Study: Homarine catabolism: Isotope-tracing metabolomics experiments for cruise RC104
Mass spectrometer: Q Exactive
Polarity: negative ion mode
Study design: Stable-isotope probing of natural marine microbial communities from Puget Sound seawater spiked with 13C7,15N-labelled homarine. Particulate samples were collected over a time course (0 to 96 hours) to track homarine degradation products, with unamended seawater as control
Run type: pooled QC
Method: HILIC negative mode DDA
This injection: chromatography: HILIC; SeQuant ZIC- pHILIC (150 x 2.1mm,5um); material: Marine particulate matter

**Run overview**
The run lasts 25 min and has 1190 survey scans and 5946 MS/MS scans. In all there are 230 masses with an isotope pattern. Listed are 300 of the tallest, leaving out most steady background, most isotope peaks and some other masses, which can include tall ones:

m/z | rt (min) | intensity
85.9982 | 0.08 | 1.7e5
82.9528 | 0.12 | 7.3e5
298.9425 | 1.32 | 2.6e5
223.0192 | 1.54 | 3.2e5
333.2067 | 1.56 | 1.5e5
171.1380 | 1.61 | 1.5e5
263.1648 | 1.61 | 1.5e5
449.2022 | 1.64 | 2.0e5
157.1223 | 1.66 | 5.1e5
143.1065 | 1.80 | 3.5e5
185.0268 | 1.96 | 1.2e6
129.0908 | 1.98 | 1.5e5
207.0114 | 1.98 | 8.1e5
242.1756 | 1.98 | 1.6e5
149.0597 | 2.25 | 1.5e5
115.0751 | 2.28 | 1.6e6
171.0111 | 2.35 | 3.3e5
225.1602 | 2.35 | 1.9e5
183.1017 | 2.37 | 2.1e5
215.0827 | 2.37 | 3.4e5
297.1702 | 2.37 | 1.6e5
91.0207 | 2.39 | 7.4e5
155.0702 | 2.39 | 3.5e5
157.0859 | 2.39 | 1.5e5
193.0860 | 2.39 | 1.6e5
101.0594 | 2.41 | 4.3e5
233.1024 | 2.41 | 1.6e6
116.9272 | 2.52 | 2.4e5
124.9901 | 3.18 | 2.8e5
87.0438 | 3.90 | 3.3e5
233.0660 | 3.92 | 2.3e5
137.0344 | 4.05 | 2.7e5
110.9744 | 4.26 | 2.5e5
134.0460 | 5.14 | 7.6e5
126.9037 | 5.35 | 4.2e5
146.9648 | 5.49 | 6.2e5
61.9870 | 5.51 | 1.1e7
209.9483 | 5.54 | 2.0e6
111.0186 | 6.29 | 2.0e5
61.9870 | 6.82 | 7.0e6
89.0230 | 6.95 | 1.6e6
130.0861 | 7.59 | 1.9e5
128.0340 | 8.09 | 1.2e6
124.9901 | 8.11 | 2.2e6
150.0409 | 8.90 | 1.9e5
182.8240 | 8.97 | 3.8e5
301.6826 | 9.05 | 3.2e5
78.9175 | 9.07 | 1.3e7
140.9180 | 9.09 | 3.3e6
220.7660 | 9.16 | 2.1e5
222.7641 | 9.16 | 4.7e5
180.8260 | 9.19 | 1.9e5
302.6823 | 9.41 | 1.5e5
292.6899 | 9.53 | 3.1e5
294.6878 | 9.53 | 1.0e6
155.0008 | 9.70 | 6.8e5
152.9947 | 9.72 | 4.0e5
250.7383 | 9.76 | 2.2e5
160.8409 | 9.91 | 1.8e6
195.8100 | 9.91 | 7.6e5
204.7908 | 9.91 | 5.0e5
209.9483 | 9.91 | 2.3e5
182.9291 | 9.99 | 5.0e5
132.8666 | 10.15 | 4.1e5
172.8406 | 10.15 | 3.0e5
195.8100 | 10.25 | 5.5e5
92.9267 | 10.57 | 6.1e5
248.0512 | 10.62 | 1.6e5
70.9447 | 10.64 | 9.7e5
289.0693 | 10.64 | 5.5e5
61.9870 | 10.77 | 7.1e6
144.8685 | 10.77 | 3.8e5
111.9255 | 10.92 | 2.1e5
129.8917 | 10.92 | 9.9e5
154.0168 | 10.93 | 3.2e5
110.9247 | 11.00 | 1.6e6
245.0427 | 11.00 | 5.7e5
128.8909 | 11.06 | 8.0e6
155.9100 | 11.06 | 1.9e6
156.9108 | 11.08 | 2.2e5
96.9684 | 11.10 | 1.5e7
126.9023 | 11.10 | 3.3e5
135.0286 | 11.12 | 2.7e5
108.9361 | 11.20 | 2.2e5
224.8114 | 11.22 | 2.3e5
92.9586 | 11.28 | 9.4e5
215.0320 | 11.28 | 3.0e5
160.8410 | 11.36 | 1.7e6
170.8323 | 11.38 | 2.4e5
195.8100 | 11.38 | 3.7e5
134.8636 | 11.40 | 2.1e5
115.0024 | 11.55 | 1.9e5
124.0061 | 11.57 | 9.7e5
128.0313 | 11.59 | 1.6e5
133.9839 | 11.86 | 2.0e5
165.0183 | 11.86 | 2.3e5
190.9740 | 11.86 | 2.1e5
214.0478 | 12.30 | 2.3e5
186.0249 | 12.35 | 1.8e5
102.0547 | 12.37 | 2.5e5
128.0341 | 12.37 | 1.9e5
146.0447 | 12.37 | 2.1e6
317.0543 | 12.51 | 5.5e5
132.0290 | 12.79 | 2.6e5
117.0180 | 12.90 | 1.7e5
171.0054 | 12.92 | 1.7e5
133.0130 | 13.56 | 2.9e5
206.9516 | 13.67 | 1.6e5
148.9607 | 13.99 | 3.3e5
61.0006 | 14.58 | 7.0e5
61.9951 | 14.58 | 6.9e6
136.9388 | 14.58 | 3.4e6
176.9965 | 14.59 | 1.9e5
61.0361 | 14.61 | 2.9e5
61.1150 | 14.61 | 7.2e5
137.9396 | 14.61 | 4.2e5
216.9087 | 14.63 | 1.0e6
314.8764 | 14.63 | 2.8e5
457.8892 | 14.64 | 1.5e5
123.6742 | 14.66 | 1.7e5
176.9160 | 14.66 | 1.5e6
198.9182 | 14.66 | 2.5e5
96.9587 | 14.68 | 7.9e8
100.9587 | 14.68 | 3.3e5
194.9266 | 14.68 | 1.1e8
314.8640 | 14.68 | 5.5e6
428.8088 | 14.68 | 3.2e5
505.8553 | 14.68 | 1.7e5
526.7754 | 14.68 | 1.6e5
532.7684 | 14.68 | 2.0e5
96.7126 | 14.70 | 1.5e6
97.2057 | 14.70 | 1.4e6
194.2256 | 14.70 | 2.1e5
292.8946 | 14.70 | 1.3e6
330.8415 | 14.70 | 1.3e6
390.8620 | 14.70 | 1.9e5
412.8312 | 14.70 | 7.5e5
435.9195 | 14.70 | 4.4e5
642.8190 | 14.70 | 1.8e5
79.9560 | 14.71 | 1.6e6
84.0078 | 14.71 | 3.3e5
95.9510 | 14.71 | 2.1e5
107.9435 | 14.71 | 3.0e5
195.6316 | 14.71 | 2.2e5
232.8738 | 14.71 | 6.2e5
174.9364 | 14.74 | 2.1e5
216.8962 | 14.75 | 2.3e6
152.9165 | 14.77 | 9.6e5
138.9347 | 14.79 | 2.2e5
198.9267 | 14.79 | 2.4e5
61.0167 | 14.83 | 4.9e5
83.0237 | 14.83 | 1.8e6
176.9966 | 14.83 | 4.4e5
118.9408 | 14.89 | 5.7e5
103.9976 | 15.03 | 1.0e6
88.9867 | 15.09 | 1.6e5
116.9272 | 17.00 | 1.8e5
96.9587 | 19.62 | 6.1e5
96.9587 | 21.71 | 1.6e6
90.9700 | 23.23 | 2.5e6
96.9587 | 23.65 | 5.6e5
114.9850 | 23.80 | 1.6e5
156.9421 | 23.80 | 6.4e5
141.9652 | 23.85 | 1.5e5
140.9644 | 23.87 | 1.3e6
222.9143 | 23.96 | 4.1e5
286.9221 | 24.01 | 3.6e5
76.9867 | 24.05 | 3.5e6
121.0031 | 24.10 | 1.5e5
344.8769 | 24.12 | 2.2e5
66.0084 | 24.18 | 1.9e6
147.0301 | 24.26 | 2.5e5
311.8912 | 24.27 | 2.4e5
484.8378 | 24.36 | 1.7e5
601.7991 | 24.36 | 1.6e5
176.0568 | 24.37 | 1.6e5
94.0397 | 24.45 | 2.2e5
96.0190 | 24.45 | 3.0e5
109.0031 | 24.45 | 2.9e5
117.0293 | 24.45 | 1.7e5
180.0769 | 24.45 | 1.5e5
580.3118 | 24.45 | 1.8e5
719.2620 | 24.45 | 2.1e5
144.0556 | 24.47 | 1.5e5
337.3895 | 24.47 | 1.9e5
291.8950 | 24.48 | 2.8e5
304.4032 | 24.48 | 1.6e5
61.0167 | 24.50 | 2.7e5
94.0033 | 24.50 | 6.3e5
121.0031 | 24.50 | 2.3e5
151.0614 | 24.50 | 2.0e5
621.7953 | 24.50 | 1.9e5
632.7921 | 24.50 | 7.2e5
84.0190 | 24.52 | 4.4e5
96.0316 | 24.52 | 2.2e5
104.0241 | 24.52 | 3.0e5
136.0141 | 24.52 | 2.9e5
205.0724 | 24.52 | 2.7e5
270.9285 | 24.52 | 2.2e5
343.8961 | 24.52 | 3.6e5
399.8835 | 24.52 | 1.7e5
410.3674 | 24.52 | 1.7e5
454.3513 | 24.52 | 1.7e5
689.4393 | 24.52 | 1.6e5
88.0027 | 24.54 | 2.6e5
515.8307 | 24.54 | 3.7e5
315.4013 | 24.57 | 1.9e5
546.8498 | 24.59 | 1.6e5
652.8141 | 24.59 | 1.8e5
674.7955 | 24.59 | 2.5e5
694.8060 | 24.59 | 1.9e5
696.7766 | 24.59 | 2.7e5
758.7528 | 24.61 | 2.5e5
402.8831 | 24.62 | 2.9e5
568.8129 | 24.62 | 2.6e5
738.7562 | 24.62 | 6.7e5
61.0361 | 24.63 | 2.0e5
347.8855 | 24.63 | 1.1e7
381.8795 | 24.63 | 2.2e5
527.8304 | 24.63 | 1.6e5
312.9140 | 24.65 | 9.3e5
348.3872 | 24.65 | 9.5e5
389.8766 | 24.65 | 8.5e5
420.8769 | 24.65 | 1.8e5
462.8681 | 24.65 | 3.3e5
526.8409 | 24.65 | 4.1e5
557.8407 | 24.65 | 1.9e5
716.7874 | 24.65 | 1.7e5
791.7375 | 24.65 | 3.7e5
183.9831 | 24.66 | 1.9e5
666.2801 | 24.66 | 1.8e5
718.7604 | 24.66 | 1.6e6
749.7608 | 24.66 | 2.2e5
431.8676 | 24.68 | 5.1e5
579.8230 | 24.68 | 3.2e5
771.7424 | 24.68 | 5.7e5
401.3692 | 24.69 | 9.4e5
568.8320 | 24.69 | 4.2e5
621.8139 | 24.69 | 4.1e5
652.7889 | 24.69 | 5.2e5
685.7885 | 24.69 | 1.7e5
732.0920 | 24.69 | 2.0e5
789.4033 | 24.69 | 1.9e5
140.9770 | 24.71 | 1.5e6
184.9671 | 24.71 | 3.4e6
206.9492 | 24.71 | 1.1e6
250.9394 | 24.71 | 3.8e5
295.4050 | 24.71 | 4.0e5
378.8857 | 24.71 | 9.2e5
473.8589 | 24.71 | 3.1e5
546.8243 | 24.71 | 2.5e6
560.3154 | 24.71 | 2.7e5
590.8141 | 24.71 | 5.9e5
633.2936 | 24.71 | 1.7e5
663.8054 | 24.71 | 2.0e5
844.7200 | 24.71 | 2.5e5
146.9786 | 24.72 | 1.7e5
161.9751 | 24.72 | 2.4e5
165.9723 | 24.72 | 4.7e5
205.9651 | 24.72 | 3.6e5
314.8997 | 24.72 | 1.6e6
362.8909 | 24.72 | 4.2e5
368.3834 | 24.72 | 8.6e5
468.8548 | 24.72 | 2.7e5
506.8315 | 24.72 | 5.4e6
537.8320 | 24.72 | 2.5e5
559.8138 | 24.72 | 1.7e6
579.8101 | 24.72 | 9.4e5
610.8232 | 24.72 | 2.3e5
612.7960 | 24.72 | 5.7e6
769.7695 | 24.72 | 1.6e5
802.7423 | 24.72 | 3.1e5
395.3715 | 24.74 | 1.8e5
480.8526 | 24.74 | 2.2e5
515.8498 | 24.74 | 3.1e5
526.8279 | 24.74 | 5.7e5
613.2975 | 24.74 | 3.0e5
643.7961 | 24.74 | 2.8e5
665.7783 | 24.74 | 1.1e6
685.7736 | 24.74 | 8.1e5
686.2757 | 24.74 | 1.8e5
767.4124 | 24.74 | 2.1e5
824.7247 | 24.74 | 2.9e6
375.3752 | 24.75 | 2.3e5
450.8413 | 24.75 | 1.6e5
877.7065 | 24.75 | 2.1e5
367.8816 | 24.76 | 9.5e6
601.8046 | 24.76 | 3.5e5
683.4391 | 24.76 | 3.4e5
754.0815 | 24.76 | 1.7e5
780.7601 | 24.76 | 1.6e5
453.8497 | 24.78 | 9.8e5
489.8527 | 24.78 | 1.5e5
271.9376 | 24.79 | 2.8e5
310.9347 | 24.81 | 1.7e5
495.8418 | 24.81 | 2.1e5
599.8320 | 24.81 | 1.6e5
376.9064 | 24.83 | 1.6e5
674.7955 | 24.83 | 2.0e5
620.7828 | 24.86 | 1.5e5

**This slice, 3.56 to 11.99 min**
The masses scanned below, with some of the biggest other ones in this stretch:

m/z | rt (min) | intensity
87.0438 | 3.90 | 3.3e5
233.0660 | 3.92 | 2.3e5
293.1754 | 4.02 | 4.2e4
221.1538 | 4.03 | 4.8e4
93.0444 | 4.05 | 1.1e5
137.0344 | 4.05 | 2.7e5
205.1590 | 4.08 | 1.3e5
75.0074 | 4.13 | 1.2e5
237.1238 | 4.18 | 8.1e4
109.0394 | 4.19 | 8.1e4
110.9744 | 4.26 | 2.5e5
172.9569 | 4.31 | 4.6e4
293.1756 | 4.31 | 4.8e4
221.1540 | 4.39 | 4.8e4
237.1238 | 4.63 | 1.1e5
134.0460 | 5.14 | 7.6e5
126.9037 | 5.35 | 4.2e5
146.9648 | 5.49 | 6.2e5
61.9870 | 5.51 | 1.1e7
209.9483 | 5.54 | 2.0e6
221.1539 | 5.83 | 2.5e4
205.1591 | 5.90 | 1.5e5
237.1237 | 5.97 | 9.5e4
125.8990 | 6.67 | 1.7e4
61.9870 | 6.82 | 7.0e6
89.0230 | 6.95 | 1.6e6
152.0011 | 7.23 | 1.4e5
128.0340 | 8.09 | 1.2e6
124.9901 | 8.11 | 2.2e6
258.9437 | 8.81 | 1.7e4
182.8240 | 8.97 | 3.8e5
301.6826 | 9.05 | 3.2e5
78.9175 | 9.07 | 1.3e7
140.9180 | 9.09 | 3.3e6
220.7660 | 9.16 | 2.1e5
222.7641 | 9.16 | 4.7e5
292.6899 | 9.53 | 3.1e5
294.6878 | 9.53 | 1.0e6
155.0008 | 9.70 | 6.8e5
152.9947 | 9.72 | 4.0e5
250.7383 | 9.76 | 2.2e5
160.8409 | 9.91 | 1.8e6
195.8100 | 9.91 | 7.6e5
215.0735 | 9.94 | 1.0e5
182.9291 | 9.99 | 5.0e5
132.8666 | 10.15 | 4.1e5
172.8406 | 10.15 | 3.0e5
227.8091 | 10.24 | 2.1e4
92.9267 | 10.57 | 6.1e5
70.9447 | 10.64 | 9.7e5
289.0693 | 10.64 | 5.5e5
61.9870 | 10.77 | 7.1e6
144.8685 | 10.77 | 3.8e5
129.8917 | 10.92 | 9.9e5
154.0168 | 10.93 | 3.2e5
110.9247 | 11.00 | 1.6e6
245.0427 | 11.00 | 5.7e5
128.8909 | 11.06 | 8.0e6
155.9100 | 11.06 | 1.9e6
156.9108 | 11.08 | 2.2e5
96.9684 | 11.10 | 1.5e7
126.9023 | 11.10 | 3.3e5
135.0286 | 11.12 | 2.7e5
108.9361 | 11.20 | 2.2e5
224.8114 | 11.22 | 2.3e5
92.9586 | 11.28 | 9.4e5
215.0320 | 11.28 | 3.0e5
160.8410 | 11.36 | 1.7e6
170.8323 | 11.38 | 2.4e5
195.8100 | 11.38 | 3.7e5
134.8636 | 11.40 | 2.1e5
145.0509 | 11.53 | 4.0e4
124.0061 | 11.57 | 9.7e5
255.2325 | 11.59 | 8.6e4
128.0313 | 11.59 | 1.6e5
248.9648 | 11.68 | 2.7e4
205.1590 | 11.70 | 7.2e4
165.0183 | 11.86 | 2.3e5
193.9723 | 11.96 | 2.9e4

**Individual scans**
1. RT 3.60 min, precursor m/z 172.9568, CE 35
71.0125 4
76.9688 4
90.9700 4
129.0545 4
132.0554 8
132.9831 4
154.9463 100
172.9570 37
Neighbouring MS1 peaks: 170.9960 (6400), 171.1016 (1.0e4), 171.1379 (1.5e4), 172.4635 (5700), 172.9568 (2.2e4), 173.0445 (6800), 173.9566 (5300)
Mass differences fit H2O to 154.9463. Tentative formulas, best first: C7H3Cl2O- 0.16. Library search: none.

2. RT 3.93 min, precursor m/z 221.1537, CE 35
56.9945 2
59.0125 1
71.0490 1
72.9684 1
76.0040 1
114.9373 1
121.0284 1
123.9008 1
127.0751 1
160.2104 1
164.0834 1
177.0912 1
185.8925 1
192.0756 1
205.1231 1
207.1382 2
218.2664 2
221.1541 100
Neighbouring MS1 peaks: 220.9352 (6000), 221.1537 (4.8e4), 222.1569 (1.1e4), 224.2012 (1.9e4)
Best ion formula, uncertain: C14H21O2-. This scan alone may not settle the call.

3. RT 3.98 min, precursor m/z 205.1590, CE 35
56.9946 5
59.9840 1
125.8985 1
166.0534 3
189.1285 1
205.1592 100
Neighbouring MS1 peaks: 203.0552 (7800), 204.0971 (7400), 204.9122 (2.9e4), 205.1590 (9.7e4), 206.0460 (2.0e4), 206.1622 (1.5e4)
Best ion formula, uncertain: C14H21O-. May be an in-source fragment.

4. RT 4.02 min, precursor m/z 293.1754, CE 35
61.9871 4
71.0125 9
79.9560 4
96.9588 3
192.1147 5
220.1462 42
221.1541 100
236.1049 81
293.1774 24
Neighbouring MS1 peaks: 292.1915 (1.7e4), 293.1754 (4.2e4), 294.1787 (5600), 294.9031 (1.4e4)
Composition C17H25O4-; not identified further. This scan alone may not settle the call.

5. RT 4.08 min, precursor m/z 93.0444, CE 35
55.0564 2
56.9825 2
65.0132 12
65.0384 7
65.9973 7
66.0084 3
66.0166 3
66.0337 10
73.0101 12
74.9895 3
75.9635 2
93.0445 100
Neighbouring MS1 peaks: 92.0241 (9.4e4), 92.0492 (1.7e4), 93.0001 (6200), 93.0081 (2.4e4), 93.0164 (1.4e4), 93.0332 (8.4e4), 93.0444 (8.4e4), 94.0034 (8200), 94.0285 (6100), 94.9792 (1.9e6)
Mass differences fit HCN to 66.0337, C2H4 to 65.0132. No confident formula. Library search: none. The spectrum may be mixed.

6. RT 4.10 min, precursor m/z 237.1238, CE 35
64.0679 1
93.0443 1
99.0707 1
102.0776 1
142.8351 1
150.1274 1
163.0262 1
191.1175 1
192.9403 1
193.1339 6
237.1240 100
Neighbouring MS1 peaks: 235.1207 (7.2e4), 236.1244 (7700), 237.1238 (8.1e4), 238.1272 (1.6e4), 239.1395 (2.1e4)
Composition C12H17N2O3-; not identified further. This scan alone may not settle the call.

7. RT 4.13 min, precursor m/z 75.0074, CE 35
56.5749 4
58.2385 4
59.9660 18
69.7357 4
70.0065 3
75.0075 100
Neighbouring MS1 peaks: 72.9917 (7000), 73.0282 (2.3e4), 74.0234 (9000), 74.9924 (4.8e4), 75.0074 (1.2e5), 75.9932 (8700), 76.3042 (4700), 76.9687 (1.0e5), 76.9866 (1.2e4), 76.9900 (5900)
Likely inorganic or metal-containing ion. This scan alone may not settle the call. Estimated probability 0.78.

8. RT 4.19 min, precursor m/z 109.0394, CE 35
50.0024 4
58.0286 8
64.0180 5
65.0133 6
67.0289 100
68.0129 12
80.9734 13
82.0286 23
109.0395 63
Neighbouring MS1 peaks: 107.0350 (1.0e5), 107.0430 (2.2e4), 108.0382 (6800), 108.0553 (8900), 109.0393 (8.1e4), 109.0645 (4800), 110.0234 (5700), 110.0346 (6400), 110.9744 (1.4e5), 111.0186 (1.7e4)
Mass differences fit HCN to 82.0286, C2H2O to 67.0289. No confident formula. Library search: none.

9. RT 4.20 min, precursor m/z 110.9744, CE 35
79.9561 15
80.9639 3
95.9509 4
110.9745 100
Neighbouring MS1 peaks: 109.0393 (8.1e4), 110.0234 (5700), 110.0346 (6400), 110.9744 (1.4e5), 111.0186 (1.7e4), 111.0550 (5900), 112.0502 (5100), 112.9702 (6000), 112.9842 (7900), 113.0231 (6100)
Likely inorganic or metal-containing ion. Estimated probability 0.80.

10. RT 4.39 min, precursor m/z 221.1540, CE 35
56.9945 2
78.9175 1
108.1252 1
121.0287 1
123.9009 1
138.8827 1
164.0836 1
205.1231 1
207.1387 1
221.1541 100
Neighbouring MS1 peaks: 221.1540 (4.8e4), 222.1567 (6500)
Best ion formula, uncertain: C14H21O2-. This scan alone may not settle the call.

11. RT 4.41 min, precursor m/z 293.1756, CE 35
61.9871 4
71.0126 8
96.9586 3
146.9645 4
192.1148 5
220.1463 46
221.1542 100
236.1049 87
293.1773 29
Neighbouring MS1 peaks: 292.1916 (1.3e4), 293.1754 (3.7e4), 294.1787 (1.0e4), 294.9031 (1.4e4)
Composition C17H25O4-; not identified further. This scan alone may not settle the call.

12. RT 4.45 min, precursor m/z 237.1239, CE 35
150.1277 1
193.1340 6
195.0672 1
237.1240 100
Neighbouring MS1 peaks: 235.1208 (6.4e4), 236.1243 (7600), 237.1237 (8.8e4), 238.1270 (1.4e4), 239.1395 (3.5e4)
Best ion formula, uncertain: C12H17N2O3-.

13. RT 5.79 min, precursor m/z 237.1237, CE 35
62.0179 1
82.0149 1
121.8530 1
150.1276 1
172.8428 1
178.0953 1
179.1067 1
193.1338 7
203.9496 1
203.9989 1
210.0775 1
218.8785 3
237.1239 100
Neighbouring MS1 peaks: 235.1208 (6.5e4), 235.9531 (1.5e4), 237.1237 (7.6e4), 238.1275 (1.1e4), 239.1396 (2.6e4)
Composition C12H17N2O3-; not identified further. This scan alone may not settle the call.

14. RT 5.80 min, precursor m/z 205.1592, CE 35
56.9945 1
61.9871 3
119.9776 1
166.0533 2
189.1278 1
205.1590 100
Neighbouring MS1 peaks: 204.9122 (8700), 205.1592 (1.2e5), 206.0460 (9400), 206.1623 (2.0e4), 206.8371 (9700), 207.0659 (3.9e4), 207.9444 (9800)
Best ion formula, uncertain: C14H21O-.

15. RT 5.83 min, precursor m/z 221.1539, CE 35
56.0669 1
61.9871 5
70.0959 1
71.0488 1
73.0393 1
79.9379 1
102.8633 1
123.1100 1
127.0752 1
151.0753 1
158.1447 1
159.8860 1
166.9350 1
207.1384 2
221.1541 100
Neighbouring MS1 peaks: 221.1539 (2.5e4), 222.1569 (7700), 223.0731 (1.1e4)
Best ion formula, uncertain: C14H21O2-. This scan alone may not settle the call.

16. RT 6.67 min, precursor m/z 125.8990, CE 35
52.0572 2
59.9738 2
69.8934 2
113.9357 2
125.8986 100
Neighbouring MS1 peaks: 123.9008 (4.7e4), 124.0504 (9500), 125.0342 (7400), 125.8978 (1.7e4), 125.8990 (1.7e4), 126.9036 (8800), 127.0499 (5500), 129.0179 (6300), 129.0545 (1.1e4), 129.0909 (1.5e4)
Likely inorganic or metal-containing ion. Estimated probability 0.65.

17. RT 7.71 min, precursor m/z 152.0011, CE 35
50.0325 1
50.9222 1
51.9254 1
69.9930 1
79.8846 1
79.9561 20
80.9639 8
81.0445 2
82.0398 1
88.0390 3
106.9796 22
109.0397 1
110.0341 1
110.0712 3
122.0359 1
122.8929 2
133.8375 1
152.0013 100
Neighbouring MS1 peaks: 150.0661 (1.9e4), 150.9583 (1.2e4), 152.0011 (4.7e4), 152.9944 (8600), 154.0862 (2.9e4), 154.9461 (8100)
Mass differences fit CH3NO to 106.9796. No confident formula. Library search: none.

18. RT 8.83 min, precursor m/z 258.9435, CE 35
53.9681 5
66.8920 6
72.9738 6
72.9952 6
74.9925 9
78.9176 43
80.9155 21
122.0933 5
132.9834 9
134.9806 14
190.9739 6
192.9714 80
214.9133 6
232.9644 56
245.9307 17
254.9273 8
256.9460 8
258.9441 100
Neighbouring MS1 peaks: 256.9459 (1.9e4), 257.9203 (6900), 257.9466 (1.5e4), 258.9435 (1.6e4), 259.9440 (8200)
Likely inorganic or metal-containing ion. Estimated probability 0.65.

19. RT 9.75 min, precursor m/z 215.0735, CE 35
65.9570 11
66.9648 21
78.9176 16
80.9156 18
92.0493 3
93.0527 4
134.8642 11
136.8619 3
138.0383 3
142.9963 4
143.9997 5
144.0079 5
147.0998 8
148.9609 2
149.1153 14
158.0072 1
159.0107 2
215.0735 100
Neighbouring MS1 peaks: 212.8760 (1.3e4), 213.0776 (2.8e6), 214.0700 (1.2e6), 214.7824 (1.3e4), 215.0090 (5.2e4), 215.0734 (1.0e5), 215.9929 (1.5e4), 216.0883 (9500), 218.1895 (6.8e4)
Mass differences fit C4H8 to 159.0107. No confident formula. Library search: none.

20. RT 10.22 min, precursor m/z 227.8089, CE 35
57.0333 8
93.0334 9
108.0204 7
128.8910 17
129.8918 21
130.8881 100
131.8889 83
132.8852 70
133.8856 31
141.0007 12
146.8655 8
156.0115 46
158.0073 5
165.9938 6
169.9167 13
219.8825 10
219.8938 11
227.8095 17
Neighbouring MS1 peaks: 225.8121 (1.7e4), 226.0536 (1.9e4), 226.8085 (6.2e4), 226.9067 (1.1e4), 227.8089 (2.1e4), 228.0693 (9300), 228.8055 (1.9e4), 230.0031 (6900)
Likely inorganic or metal-containing ion. Estimated probability 0.80.

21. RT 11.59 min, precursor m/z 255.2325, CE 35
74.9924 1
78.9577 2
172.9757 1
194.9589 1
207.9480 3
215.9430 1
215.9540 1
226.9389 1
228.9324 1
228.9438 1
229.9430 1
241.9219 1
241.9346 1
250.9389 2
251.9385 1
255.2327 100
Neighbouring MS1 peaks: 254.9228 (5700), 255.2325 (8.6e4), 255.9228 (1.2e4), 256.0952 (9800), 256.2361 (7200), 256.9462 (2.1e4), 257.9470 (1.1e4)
Best ion formula, uncertain: C16H31O2-.

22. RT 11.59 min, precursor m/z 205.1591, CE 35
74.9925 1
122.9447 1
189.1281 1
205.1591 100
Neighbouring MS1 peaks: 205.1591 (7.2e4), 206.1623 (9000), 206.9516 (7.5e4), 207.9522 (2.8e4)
Best ion formula, uncertain: C14H21O-.

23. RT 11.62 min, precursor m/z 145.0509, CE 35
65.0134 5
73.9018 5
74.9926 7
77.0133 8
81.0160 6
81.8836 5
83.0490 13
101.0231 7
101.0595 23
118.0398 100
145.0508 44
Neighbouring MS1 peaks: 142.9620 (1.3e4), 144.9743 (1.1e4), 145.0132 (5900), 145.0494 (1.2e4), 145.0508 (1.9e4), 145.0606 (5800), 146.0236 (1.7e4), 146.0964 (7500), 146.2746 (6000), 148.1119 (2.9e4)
Best ion formula, uncertain: C6H9O4-. This spectrum alone may not be enough to confirm it. Much of the strong signal is not assigned to this ion. The spectrum may be mixed.

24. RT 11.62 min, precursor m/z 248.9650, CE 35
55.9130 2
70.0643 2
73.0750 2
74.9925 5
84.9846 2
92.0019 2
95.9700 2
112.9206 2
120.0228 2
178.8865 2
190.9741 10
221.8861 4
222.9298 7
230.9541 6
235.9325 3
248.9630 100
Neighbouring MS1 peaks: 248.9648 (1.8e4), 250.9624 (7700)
Likely inorganic or metal-containing ion. Estimated probability 0.65.

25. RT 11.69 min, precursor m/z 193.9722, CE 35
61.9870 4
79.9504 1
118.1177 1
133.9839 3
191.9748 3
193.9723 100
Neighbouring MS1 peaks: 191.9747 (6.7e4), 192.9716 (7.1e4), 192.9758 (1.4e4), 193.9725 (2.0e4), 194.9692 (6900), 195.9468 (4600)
Likely inorganic or metal-containing ion. Estimated probability 0.80.

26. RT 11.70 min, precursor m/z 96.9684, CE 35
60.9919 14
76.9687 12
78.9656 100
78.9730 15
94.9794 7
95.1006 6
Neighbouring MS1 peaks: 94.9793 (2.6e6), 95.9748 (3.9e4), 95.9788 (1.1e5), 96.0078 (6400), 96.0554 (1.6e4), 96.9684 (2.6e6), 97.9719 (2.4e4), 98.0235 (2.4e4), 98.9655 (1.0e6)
Likely inorganic or metal-containing ion. Estimated probability 0.80.

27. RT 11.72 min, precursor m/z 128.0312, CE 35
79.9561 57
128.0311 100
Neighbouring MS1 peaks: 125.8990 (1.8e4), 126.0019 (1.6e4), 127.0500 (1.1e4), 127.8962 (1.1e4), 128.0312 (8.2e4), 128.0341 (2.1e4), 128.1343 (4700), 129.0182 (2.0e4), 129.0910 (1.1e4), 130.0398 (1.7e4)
Likely inorganic or metal-containing ion. This scan alone may not settle the call. Estimated probability 0.78.

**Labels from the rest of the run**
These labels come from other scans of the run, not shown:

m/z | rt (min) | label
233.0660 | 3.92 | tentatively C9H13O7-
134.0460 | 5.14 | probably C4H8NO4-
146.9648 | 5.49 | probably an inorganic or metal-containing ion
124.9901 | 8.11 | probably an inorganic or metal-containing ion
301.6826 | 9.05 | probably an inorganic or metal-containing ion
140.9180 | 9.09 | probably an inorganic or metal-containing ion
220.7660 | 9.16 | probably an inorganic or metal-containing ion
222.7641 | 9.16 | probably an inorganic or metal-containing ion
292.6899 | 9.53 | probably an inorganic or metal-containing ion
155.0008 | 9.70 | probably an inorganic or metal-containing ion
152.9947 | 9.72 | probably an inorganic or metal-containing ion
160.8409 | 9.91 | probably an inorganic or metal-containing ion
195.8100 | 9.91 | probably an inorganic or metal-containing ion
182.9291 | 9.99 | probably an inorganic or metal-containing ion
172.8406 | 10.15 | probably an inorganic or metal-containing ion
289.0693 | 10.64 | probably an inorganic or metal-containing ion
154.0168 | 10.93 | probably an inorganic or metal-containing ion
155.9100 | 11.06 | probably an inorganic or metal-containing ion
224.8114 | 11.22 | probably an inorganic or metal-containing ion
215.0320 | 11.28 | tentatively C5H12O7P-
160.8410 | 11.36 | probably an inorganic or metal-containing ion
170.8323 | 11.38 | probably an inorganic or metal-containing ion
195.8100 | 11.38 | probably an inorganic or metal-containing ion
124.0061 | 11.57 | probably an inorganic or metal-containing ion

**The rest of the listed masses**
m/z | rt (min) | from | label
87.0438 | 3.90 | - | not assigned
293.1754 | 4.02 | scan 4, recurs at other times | probably C17H25O4- (perhaps background, or a peak's tail)
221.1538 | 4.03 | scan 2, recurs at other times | tentatively C14H21O2- (perhaps background, or a peak's tail)
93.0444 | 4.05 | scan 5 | not assigned
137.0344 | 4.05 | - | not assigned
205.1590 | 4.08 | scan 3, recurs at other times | tentatively C14H21O- (perhaps background, or a peak's tail)
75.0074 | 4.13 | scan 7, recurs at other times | probably an inorganic or metal-containing ion (perhaps background, or a peak's tail)
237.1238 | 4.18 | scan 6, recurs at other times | probably C12H17N2O3- (perhaps background, or a peak's tail)
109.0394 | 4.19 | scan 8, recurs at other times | not assigned (perhaps background, or a peak's tail)
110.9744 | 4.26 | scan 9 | probably an inorganic or metal-containing ion
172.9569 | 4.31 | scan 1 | not assigned
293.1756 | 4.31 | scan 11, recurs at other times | probably C17H25O4- (perhaps background, or a peak's tail)
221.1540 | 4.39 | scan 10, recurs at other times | tentatively C14H21O2- (perhaps background, or a peak's tail)
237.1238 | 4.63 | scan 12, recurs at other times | tentatively C12H17N2O3- (perhaps background, or a peak's tail)
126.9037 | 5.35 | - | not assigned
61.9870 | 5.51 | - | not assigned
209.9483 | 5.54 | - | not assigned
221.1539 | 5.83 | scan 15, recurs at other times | tentatively C14H21O2- (perhaps background, or a peak's tail)
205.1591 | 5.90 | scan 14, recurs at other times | tentatively C14H21O- (perhaps background, or a peak's tail)
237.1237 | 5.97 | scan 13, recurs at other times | probably C12H17N2O3- (perhaps background, or a peak's tail)
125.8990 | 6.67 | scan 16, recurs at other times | probably an inorganic or metal-containing ion (perhaps background, or a peak's tail)
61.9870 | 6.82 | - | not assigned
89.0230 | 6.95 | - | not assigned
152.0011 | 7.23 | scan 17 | not assigned
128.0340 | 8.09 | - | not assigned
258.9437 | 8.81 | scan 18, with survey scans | probably an isotope peak of 256.9461
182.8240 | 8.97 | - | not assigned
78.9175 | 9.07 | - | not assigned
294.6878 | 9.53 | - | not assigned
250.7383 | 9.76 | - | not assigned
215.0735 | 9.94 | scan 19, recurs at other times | not assigned (perhaps background, or a peak's tail)
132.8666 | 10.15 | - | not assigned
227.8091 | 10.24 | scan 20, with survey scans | probably an isotope peak of 225.8120
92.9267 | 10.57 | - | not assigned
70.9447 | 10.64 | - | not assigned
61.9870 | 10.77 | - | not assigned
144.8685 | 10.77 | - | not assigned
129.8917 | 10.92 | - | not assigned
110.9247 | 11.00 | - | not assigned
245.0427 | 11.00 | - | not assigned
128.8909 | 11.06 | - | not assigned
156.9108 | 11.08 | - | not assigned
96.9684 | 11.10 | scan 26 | probably an inorganic or metal-containing ion
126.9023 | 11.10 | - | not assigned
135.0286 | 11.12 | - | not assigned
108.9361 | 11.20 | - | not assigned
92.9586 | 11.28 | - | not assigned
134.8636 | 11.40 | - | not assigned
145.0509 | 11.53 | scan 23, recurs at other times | tentatively C6H9O4- (the spectrum may be mixed) (perhaps background, or a peak's tail)
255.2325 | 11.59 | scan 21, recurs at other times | tentatively C16H31O2- (perhaps background, or a peak's tail)
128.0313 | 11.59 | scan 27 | probably an inorganic or metal-containing ion
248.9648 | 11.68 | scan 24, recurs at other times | probably an inorganic or metal-containing ion (perhaps background, or a peak's tail)
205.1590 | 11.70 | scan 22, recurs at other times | tentatively C14H21O- (perhaps background, or a peak's tail)
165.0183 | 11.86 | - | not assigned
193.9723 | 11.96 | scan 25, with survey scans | probably an isotope peak of 191.9747